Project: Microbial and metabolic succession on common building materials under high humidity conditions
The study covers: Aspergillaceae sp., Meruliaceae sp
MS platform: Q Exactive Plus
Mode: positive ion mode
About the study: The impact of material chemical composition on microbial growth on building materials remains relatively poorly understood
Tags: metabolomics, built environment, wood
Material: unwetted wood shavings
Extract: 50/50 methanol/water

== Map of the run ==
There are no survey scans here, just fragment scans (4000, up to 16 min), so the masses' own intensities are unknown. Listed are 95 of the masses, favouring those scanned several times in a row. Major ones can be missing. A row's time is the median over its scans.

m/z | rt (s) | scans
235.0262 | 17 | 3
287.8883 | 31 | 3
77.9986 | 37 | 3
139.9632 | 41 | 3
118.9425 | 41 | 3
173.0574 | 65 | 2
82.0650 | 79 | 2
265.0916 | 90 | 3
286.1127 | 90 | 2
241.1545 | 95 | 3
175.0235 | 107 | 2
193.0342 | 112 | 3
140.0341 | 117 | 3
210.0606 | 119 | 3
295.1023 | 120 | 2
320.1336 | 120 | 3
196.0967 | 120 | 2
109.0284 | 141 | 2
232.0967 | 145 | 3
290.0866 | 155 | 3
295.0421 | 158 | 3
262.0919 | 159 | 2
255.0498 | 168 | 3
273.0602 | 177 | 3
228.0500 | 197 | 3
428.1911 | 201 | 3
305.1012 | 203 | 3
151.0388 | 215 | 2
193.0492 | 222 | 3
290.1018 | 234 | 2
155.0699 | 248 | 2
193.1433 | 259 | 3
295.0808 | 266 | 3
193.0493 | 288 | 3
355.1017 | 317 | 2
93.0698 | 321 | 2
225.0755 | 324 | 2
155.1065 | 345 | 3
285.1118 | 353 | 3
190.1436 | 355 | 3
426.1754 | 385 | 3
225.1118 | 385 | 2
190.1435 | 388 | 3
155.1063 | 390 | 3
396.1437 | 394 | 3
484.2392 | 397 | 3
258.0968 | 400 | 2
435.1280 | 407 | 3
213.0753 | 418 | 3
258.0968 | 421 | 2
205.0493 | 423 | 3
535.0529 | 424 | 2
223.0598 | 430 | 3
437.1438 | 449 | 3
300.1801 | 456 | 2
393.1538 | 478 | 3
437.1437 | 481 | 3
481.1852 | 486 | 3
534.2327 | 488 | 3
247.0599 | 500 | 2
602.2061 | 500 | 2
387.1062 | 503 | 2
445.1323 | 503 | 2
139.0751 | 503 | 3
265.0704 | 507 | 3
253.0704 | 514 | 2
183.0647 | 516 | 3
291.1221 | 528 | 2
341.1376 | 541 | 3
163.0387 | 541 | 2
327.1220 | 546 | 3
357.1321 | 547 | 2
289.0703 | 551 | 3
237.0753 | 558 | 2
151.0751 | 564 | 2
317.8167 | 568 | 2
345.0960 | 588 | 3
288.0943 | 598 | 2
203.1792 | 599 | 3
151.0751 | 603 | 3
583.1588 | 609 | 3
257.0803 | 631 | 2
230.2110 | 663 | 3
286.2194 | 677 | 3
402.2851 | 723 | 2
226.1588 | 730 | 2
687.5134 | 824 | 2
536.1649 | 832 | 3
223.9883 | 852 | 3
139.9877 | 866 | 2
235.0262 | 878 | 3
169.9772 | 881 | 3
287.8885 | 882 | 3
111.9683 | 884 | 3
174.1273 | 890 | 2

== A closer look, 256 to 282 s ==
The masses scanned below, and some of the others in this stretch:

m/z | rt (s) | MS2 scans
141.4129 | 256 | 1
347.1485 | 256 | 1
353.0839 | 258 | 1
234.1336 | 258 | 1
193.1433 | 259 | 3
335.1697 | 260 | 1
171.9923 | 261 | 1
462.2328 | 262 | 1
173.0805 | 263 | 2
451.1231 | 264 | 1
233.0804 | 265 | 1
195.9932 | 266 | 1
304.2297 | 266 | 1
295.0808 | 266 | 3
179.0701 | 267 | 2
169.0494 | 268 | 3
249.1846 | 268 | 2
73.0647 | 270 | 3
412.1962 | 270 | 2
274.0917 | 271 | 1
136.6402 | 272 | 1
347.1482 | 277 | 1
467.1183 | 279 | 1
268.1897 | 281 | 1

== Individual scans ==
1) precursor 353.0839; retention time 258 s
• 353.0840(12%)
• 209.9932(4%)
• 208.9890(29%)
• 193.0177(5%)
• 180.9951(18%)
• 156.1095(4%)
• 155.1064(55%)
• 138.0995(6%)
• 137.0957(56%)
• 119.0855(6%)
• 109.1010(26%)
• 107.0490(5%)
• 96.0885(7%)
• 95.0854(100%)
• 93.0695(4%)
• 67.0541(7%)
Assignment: Fragments with one fitting formula: 155.1064 C9H15O2+, 119.0855 C9H11+, 109.1010 C8H13+, 95.0854 C7H11+, 67.0541 C5H7+.

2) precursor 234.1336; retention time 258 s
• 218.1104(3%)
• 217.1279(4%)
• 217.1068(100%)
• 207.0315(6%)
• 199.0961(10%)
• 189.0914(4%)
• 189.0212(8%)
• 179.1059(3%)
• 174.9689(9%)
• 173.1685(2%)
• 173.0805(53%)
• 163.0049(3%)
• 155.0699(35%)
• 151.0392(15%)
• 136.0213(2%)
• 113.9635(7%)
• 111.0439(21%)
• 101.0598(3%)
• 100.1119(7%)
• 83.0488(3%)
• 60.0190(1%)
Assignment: The ion is C10H20NO5+. Estimated probability 1.00.
Peaks:
  217.1068 C10H17O5+ loss of NH3
  199.0961 C10H15O4+ loss of H2O + NH3
  173.0805 C8H13O4+ loss of C2H7NO
  155.0699 C8H11O3+
  111.0439 C6H7O2+

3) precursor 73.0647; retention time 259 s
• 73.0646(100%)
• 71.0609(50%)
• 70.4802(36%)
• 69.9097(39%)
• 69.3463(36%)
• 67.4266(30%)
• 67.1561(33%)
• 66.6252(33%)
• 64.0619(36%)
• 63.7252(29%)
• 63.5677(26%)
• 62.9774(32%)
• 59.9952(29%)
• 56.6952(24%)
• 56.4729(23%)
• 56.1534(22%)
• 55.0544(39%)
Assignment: The ion is C4H9O+. May be an in-source fragment.

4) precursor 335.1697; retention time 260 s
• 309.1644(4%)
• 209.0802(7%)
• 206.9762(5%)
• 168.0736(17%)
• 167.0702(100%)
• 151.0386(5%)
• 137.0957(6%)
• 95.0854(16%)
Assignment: Ion formula probably C15H27O8+. Another ion of the same compound would help confirm this. Estimated probability 0.85.
Peaks:
  167.0702 C9H11O3+
  151.0386 C8H7O3+
  137.0957 C9H13O+
  95.0854 C7H11+

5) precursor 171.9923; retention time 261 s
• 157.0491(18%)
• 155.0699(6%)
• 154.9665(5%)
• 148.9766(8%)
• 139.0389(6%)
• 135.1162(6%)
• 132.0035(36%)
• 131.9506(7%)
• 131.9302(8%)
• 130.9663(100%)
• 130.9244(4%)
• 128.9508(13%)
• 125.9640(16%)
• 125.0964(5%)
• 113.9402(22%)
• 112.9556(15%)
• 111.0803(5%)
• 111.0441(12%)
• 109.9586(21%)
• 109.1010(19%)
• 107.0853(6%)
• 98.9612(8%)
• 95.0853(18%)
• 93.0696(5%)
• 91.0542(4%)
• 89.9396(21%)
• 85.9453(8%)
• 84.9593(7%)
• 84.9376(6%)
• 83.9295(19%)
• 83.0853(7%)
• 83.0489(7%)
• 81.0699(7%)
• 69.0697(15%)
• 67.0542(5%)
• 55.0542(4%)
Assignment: No confident match or formula.

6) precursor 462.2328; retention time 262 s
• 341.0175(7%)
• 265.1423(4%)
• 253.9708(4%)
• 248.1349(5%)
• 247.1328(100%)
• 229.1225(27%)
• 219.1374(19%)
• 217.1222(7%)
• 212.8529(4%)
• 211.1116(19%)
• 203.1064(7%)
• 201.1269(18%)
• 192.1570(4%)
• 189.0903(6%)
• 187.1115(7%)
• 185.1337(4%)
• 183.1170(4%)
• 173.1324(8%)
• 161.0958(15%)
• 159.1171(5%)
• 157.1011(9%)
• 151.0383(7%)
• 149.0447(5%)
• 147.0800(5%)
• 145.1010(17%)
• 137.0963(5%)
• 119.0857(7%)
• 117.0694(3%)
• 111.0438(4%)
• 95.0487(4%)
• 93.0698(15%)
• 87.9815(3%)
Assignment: C21H36NO10+; most likely C21H32O10 as [M+NH4]+. No structure assigned. Estimated probability 0.84.
Peaks:
  265.1423 C15H21O4+
  247.1328 C15H19O3+
  229.1225 C15H17O2+
  219.1374 C14H19O2+
  217.1222 C14H17O2+
  211.1116 C15H15O+
  203.1064 C13H15O2+
  201.1269 C14H17O+
  189.0903 C12H13O2+
  187.1115 C13H15O+
  173.1324 C13H17+
  161.0958 C11H13O+
  159.1171 C12H15+
  157.1011 C12H13+
  151.0383 C8H7O3+
  149.0447 C5H9O5+
  147.0800 C10H11O+
  145.1010 C11H13+
  137.0963 C9H13O+
  119.0857 C9H11+
  93.0698 C7H9+

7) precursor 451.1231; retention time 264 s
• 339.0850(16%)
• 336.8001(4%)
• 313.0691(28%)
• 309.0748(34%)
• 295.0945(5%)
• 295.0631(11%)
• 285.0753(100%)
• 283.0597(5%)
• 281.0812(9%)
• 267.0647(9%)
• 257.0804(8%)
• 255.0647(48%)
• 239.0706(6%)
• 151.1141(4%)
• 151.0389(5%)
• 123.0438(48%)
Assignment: C21H23O11+; most likely C21H22O11 as [M+H]+. No structure assigned. Estimated probability 0.97.
Possible structures for C21H22O11 [M+H]+ (probability):
  O=C1CCc2cc(O)c(O)cc2Oc2cc(O)c(C3OC(CO)C(O)C(O)C3O)c(O)c21 7%
  O=C1c2ccc(O)c(C3OC(CO)C(O)C(O)C3O)c2OC1(O)Cc1ccc(O)c(O)c1 (in silico) 6%
  Macrocarposide, O=C1c2c(cc(O)c(C3OC(CO)C(O)C(O)C3O)c2O)OCC1c1ccc(O)cc1O 6%
  O=C1c2c(O)cc(O)cc2C(O)(C2OC(CO)C(O)C(O)C2O)c2cc(CO)cc(O)c21 3%
  not listed 78%
Peaks:
  339.0850 C19H15O6+
  313.0691 C17H13O6+
  309.0748 C18H13O5+
  285.0753 C16H13O5+
  283.0597 C16H11O5+
  281.0812 C17H13O4+
  267.0647 C16H11O4+
  257.0804 C15H13O4+
  255.0647 C15H11O4+
  239.0706 C15H11O3+
  151.0389 C8H7O3+
  123.0438 C7H7O2+

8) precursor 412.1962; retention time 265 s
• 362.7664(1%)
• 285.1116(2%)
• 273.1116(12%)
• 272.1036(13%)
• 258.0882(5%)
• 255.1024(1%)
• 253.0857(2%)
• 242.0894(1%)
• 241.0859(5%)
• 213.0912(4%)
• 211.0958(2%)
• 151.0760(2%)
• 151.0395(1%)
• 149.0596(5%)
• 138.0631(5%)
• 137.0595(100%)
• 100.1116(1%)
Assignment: C20H30NO8+; most likely C20H26O8 as [M+NH4]+. No structure assigned. Estimated probability 0.78.
Peaks:
  149.0596 C9H9O2+
  137.0595 C8H9O2+

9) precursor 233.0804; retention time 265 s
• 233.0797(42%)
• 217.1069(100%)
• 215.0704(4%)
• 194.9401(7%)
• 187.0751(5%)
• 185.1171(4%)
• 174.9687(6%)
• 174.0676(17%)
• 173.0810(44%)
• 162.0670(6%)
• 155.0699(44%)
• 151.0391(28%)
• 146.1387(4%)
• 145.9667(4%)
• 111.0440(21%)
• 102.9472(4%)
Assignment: Ion formula probably C13H13O4+.

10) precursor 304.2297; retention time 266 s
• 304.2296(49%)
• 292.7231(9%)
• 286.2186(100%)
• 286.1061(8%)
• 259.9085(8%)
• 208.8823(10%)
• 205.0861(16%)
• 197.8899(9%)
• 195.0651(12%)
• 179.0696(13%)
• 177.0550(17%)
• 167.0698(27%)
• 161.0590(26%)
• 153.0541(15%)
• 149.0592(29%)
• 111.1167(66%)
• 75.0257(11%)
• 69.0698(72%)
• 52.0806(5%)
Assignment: Ion formula probably C16H34NO2S+. Estimated probability 0.64.
Peaks:
  304.2296 C16H34NO2S+ (precursor)
  286.2186 C16H32NOS+ loss of H2O
  111.1167 C8H15+
  75.0257 C3H7S+
  69.0698 C5H9+

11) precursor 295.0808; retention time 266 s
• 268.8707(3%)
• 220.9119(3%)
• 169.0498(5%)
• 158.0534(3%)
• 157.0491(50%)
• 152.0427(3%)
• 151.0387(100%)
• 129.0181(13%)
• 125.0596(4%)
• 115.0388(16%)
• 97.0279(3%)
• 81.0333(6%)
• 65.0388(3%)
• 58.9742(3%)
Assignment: Ion formula probably C14H15O7+. A better scan would help confirm this. Estimated probability 0.87.
Peaks:
  169.0498 C8H9O4+
  157.0491 C7H9O4+
  151.0387 C8H7O3+
  129.0181 C5H5O4+
  125.0596 C7H9O2+
  115.0388 C5H7O3+
  81.0333 C5H5O+

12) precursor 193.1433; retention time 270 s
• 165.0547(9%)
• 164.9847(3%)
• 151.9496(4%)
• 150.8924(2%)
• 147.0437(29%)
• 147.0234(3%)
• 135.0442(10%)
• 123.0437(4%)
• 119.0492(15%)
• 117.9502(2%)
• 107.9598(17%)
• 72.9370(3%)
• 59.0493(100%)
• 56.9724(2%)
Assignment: C9H21O4+; most likely C9H20O4 as [M+H]+. No structure assigned. Estimated probability 0.91.
Possible structures for C9H20O4 [M+H]+ (probability):
  2-[2-(2-hydroxypropoxy)propoxy]propan-1-ol, CC(O)COC(C)COC(C)CO 26%
  3-[3-(3-hydroxypropoxy)propoxy]propan-1-ol, OCCCOCCCOCCCO 3%
  not listed 71%
Peaks:
  59.0493 C3H7O+

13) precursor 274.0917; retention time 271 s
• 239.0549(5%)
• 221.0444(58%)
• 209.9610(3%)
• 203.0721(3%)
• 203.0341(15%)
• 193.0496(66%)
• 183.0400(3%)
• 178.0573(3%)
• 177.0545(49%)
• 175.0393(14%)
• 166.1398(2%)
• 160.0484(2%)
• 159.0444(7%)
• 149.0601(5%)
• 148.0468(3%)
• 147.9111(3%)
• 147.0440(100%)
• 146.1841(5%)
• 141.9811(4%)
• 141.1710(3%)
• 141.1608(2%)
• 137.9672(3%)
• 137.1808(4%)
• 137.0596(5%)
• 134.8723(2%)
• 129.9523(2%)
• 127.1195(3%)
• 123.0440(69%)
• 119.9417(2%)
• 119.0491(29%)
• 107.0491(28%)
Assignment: C11H16NO7+; most likely C11H12O7 as [M+NH4]+. No structure assigned. Estimated probability 0.95.
Possible structures for C11H12O7 [M+NH4]+ (probability):
  2-[(3,4-dihydroxyphenyl)methyl]-2-hydroxybutanedioic acid, O=C(O)CC(O)(Cc1ccc(O)c(O)c1)C(=O)O 23%
  not listed 77%
Peaks:
  239.0549 C11H11O6+ loss of H2O + NH3
  221.0444 C11H9O5+ loss of 2 H2O + NH3
  203.0341 C11H7O4+
  193.0496 C10H9O4+
  177.0545 C10H9O3+
  175.0393 C10H7O3+
  159.0444 C10H7O2+
  149.0601 C9H9O2+
  147.0440 C9H7O2+
  137.0596 C8H9O2+
  123.0440 C7H7O2+
  119.0491 C8H7O+
  107.0491 C7H7O+

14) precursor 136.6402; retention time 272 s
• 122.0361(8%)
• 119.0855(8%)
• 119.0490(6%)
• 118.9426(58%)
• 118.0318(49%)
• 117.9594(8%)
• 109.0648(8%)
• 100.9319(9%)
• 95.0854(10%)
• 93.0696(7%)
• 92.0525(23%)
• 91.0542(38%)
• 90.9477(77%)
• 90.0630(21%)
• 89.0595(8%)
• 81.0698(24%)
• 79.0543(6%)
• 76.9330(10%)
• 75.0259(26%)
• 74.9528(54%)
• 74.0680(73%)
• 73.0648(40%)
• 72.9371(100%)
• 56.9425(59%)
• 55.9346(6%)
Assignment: No annotation.

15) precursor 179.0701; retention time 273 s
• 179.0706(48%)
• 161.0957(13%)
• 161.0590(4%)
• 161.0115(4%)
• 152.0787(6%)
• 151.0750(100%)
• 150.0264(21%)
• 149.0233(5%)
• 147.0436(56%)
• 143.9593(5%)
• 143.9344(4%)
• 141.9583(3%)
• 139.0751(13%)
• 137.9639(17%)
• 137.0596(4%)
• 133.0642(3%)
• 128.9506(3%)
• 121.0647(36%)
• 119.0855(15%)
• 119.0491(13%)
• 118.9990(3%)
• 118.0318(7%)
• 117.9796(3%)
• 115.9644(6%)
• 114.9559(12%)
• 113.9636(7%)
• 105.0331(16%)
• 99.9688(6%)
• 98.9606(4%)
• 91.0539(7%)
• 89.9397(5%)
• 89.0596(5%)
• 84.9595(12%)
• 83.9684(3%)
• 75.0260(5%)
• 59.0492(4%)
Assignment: C10H11O3+; most likely C10H10O3 as [M+H]+. No structure assigned. Estimated probability 0.85.
Peaks:
  179.0706 C10H11O3+ (precursor)
  161.0590 C10H9O2+ loss of H2O
  151.0750 C9H11O2+ loss of CO
  149.0233 C8H5O3+ loss of C2H6
  147.0436 C9H7O2+ loss of CH4O
  137.0596 C8H9O2+ loss of C2H2O
  121.0647 C8H9O+ loss of C2H2O2
  119.0491 C8H7O+ loss of C2H4O2
  105.0331 C7H5O+ loss of C3H6O2
  91.0539 C7H7+ loss of C3H4O3
  59.0492 C3H7O+

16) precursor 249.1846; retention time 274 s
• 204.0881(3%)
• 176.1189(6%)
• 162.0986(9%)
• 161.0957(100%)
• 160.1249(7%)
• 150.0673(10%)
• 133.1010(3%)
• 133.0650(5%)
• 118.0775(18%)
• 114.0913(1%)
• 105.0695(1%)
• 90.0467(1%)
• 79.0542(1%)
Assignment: The ion is C16H25O2+. Estimated probability 0.98.
Peaks:
  161.0957 C11H13O+ loss of C5H12O
  150.0673 C9H10O2+•
  133.0650 C9H9O+
  118.0775 C9H10+•

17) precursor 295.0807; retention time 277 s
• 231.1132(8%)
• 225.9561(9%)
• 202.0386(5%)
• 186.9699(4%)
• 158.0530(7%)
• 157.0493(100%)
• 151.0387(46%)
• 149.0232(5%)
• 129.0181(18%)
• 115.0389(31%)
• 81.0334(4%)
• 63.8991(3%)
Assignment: Ion formula probably C14H15O7+. Estimated probability 0.89.
Peaks:
  157.0493 C7H9O4+
  151.0387 C8H7O3+
  149.0232 C8H5O3+
  129.0181 C5H5O4+
  115.0389 C5H7O3+

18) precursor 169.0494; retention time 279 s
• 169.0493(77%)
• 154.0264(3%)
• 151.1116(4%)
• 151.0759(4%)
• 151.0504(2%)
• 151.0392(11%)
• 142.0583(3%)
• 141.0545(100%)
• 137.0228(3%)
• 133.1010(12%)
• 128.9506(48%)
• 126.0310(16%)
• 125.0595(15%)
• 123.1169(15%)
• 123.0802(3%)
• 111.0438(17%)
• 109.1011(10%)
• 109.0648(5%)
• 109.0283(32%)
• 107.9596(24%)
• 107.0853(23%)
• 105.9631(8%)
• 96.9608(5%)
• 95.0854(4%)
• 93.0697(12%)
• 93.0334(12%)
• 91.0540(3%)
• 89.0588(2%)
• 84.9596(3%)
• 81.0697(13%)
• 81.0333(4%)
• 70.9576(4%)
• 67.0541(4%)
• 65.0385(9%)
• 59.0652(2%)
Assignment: C8H9O4+; most likely C8H8O4 as [M+H]+. No structure assigned. Estimated probability 0.98.
Possible structures for C8H8O4 [M+H]+ (probability):
  2,6-Dimethoxyquinone, COC1=CC(=O)C=C(OC)C1=O 16%
  2,5-Dimethoxy-1,4-benzoquinone, COC1=CC(=O)C(OC)=CC1=O 10%
  4,5-dimethoxycyclohexa-3,5-diene-1,2-dione, COC1=CC(=O)C(=O)C=C1OC 4%
  3,5-dimethoxycyclohexa-3,5-diene-1,2-dione, COC1=CC(=O)C(=O)C(OC)=C1 4%
  not listed 66%
Peaks:
  169.0493 C8H9O4+ (precursor)
  151.0392 C8H7O3+ loss of H2O
  141.0545 C7H9O3+ loss of CO
  126.0310 C6H6O3+•
  125.0595 C7H9O2+ loss of CO2
  111.0438 C6H7O2+ loss of C2H2O2
  109.0283 C6H5O2+ loss of C2H4O2
  93.0334 C6H5O+ loss of C2H4O3
  81.0697 C6H9+ loss of C2O4
  65.0385 C5H5+

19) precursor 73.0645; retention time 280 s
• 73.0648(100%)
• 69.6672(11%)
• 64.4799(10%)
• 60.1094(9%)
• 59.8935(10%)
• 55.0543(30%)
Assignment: The ion is C4H9O+. May be an in-source fragment.

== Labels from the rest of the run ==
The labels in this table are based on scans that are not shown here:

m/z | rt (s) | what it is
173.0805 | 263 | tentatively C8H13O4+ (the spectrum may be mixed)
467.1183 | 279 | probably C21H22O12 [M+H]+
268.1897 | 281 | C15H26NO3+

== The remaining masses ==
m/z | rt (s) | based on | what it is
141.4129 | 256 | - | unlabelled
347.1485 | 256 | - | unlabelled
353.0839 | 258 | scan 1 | unlabelled
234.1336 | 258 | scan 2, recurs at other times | C10H20NO5+ (perhaps background, or a peak's tail)
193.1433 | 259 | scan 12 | probably C9H20O4 [M+H]+
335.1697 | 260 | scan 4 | tentatively C15H27O8+
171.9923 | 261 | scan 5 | unlabelled
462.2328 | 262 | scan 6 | probably C21H32O10 [M+NH4]+
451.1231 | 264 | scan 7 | probably C21H22O11 [M+H]+
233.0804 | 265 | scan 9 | tentatively C13H13O4+
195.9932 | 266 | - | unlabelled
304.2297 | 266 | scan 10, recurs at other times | tentatively C16H34NO2S+ (perhaps background, or a peak's tail)
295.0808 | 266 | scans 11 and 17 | tentatively C14H15O7+
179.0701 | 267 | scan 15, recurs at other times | probably C10H10O3 [M+H]+ (perhaps background, or a peak's tail)
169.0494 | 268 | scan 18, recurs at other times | probably C8H8O4 [M+H]+ (perhaps background, or a peak's tail)
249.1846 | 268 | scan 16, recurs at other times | C16H25O2+ (perhaps background, or a peak's tail)
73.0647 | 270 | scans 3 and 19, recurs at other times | probably C4H9O+ (perhaps background, or a peak's tail)
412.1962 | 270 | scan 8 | probably C20H26O8 [M+NH4]+
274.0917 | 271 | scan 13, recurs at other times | probably C11H12O7 [M+NH4]+ (perhaps background, or a peak's tail)
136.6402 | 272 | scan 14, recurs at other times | unlabelled (perhaps background, or a peak's tail)
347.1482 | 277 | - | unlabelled